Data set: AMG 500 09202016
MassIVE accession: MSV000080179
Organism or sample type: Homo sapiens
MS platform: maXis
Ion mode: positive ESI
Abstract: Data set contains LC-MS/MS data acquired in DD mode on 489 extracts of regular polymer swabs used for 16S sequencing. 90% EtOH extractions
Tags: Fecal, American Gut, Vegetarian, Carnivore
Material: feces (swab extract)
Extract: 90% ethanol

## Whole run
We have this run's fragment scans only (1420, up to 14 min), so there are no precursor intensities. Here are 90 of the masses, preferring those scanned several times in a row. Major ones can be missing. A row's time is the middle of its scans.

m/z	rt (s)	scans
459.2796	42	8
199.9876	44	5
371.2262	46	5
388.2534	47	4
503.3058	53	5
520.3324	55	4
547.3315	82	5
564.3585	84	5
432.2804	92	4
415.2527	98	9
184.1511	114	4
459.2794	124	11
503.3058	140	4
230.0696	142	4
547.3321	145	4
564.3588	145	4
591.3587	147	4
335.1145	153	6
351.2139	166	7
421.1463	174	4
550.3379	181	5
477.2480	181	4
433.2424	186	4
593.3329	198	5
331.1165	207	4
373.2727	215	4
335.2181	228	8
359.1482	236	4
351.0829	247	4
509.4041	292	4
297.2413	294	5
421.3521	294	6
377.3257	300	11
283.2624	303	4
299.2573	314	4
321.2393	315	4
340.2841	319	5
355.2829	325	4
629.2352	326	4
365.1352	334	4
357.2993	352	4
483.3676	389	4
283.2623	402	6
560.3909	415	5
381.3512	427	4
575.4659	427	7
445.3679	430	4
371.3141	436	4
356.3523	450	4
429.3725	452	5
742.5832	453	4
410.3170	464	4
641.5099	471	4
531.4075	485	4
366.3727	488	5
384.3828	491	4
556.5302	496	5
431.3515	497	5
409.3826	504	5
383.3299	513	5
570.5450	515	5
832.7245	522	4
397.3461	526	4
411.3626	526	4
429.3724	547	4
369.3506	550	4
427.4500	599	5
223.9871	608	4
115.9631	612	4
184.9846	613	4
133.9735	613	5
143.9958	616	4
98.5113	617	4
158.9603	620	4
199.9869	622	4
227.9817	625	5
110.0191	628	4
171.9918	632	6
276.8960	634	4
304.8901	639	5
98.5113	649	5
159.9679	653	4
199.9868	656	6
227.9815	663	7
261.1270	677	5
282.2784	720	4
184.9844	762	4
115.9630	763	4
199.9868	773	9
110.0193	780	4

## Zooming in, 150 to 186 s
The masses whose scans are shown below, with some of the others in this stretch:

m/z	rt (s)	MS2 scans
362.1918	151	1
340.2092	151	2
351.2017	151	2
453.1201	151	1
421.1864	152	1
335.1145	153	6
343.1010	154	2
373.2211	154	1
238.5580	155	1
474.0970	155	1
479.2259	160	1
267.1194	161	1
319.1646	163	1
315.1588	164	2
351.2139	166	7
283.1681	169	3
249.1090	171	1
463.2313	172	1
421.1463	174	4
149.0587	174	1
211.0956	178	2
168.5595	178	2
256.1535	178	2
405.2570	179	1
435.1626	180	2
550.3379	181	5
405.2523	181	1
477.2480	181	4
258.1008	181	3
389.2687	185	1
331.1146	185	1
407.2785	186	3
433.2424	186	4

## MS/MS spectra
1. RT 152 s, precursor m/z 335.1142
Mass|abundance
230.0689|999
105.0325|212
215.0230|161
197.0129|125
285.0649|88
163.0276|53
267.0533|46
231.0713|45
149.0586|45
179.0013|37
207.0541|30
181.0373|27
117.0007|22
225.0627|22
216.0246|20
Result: Likely metal adduct ion. (p = 0.66)

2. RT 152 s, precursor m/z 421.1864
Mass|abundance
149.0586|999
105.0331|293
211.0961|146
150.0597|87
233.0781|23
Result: Best ion formula, uncertain: C22H29O8+. (p = 0.83).
Fragment ions: 105.0331 C7H5O+ | 149.0586 C9H9O2+ | 211.0961 C11H15O4+

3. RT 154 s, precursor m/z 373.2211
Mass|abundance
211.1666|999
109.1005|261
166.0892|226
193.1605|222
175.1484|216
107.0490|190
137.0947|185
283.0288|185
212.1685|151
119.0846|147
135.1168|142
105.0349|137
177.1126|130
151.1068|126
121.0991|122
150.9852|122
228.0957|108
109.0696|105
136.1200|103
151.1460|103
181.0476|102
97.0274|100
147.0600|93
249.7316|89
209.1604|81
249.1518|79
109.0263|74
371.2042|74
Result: Likely formula C19H32O7 ([M+H]+, ion C19H33O7+). (p = 0.84).
Fragment ions: 97.0274 C5H5O2+ | 107.0490 C7H7O+ | 109.1005 C8H13+ | 119.0846 C9H11+ | 135.1168 C10H15+ | 137.0947 C9H13O+ | 151.1460 C11H19+ | 181.0476 C9H9O4+ | 211.1666 C13H23O2+ loss of C6H10O5

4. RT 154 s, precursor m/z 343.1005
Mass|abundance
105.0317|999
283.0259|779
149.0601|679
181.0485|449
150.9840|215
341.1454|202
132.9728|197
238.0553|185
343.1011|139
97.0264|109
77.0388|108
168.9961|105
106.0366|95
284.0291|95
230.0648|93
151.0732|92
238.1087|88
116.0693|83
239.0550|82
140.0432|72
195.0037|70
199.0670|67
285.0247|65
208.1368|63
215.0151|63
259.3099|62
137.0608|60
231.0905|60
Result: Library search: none. No formula scored well. Low-mass fragments fit 116.0693 C5H10NO2+, 77.0388 C6H5+.

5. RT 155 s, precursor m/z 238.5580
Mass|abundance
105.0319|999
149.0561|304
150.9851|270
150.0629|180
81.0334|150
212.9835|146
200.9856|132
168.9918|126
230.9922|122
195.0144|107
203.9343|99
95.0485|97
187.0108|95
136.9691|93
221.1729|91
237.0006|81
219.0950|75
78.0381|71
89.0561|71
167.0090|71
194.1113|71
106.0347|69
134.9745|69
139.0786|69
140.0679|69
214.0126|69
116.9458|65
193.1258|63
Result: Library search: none. No formula scored well.

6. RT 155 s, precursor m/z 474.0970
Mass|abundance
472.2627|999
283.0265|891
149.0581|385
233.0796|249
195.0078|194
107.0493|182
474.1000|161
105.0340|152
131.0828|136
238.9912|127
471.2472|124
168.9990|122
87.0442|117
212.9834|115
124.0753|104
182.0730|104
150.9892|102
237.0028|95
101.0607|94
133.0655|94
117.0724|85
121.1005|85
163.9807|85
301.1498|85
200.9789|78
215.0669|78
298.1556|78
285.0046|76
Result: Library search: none. No formula scored well. Low-mass fragments fit 124.0753 C7H10NO+, 121.1005 C9H13+, 107.0493 C7H7O+, 87.0442 C4H7O2+.

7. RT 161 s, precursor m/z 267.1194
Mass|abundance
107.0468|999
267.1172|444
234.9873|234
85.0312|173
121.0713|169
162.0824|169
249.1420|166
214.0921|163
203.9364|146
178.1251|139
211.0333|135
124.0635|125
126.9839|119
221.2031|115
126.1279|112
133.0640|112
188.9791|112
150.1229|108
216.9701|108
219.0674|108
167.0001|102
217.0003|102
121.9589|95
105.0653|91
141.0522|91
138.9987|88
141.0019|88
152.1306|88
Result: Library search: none. No formula scored well.

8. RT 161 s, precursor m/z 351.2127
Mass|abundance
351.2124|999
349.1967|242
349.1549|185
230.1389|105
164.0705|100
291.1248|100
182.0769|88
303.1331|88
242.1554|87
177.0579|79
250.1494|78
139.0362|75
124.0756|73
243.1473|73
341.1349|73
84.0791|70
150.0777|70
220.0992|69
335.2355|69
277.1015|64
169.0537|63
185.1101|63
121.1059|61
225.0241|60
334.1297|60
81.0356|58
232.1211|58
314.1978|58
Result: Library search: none. No formula scored well. Low-mass fragments fit 124.0756 C7H10NO+, 84.0791 C5H10N+.

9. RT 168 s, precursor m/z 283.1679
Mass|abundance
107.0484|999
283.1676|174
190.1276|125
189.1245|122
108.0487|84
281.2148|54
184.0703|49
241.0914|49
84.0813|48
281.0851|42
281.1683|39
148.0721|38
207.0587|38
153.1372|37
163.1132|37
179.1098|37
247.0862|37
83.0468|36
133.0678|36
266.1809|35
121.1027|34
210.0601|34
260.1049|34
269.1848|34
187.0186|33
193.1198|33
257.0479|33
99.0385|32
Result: Likely formula C19H22O2 ([M+H]+, ion C19H23O2+). (p = 0.73).
Fragment ions: 107.0484 C7H7O+ loss of C12H16O | 283.1676 precursor

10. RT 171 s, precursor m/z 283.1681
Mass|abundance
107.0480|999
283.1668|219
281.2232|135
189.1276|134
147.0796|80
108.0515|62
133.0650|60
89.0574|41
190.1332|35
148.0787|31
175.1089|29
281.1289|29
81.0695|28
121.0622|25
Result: Ion formula C19H23O2+; adduct and structure open. (p = 0.97).
Fragment ions: 107.0480 C7H7O+ loss of C12H16O | 147.0796 C10H11O+ loss of C9H12O | 283.1668 precursor
Ranked candidates for C19H24O3 [M+H-H2O]+: 0.12 Centrolobol, Oc1ccc(CCCCC(O)CCc2ccc(O)cc2)cc1 | 0.88 something else

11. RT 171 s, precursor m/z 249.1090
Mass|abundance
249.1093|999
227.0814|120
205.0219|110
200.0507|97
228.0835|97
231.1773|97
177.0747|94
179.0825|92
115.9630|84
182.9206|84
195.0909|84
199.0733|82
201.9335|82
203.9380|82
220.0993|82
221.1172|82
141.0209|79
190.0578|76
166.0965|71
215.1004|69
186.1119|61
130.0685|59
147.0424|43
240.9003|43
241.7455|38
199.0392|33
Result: Best ion formula, uncertain: C12H18NaO4+.

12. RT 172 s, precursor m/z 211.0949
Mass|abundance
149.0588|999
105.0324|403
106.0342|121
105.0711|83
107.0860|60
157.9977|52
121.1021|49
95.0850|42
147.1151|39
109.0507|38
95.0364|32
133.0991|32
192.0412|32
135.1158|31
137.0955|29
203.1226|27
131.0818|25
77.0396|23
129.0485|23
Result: Tentatively 2-(2-Hydroxyethoxy)ethyl benzoate, O=C(OCCOCCO)c1ccccc1 (C11H14O4, [M+H]+). A better scan would help confirm this. (p = 0.57).
Fragment ions: 95.0850 C7H11+ loss of C4H4O4 | 105.0324 C7H5O+ loss of C4H10O3 | 149.0588 C9H9O2+ loss of C2H6O2
Ranked candidates for C11H14O4 [M+H]+: 0.57 2-(2-Hydroxyethoxy)ethyl benzoate, O=C(OCCOCCO)c1ccccc1 | 0.43 something else

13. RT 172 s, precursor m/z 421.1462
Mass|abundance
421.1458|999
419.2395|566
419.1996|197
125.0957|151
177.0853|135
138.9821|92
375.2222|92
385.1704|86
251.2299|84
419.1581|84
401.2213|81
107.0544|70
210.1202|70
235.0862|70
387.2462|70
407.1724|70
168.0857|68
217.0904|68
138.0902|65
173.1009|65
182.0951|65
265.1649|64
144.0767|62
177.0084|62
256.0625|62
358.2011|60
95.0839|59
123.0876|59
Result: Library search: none. No formula scored well. Low-mass fragments fit 173.1009 C6H13N4O2+, 125.0957 C8H13O+.

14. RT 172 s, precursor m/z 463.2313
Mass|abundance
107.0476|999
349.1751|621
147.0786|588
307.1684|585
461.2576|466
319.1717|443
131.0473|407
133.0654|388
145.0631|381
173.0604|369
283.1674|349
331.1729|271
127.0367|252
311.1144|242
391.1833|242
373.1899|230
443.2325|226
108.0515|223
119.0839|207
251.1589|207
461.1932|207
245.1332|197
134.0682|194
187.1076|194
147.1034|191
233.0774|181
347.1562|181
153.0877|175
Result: Tentatively OCC1OC(OC(CCCCc2ccc(O)cc2)CCc2ccc(O)cc2)C(O)C(O)C1O or a related isomer (C25H34O8, [M+H]+).

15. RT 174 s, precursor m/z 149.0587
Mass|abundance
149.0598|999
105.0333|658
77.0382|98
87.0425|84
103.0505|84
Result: Tentatively Cinnamic acid, O=C(O)C=Cc1ccccc1 or a related isomer (C9H8O2, [M+H]+). (p = 0.52).
Fragment ions: 77.0382 C6H5+ loss of C3H4O2 | 105.0333 C7H5O+ loss of C2H4O | 149.0598 precursor
Ranked candidates for C9H8O2 [M+H]+: 0.48 Cinnamic acid, O=C(O)C=Cc1ccccc1 | 0.04 Vinyl benzoate, C=COC(=O)c1ccccc1 | 0.48 something else

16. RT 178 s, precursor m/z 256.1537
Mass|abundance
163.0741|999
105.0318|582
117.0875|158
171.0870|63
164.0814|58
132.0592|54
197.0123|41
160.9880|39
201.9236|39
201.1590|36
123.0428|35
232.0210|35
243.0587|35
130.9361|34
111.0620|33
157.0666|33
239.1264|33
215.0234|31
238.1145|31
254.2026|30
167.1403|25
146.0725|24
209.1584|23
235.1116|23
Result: Likely formula C13H18O4 ([M+NH4]+, ion C13H22NO4+). (p = 0.96).
Fragment ions: 105.0318 C7H5O+ | 163.0741 C10H11O2+
Ranked candidates for C13H18O4 [M+NH4]+: 0.28 1-(2-hydroxypropoxy)propan-2-yl benzoate, CC(O)COCC(C)OC(=O)c1ccccc1 | 0.09 1-(1-hydroxypropan-2-yloxy)propan-2-yl benzoate, CC(CO)OCC(C)OC(=O)c1ccccc1 | 0.07 2-(2-hydroxypropoxy)propyl benzoate, CC(O)COC(C)COC(=O)c1ccccc1 | 0.03 2-(1-hydroxypropan-2-yloxy)propyl benzoate, CC(CO)OC(C)COC(=O)c1ccccc1 | 0.53 something else

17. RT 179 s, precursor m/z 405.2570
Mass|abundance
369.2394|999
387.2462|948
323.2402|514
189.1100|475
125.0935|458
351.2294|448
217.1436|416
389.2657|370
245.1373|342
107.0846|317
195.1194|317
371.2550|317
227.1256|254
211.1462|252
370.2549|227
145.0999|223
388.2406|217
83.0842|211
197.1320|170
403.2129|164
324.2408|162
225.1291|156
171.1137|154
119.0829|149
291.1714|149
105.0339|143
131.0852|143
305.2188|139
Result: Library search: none. No formula scored well. Low-mass fragments fit 145.0999 C11H13+, 131.0852 C10H11+, 107.0846 C8H11+, 83.0842 C6H11+.

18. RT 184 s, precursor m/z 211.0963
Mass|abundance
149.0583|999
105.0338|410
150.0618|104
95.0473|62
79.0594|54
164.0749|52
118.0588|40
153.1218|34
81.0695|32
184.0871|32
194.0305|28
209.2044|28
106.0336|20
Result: Best ion formula, uncertain: C11H15O4+. This spectrum alone may not be enough to confirm it. (p = 0.77).
Fragment ions: 149.0583 C9H9O2+ loss of C2H6O2
Ranked candidates for C11H14O4 [M+H]+: 0.53 2-(2-Hydroxyethoxy)ethyl benzoate, O=C(OCCOCCO)c1ccccc1 | 0.47 something else

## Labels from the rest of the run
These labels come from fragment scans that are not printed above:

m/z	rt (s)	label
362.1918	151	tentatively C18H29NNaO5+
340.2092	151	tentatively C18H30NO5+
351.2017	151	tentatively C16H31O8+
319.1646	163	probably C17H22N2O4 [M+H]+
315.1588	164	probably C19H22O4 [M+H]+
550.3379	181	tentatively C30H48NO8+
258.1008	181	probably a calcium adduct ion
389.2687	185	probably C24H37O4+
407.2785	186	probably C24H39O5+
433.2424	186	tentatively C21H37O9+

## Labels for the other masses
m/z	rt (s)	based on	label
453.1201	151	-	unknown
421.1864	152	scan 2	tentatively C22H29O8+
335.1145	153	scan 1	probably a metal adduct ion
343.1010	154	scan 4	unknown
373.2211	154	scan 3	probably C19H32O7 [M+H]+
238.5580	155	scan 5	unknown
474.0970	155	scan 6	unknown
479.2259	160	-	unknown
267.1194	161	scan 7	unknown
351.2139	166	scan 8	unknown
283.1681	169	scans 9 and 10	probably C19H22O2 [M+H]+
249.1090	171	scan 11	tentatively C12H18NaO4+
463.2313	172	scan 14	tentatively OCC1OC(OC(CCCCc2ccc(O)cc2)CCc2ccc(O)cc2)C(O)C(O)C1O or an isomer, C25H34O8 [M+H]+
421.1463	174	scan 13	unknown
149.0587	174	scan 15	tentatively Cinnamic acid or an isomer, C9H8O2 [M+H]+
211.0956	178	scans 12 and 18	tentatively 2-(2-Hydroxyethoxy)ethyl benzoate, C11H14O4 [M+H]+, usually a lab contaminant
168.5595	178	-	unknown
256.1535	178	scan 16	probably C13H18O4 [M+NH4]+
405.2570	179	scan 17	unknown
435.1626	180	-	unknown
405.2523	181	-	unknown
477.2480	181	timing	probably [2M+H]+ of the molecule that gives 256.1535 (C13H18O4)
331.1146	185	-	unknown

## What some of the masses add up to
- At 178 s, 2 masses probably come from one molecule, C13H18O4: 256.1535 [M+NH4]+ and 477.2480 [2M+H]+.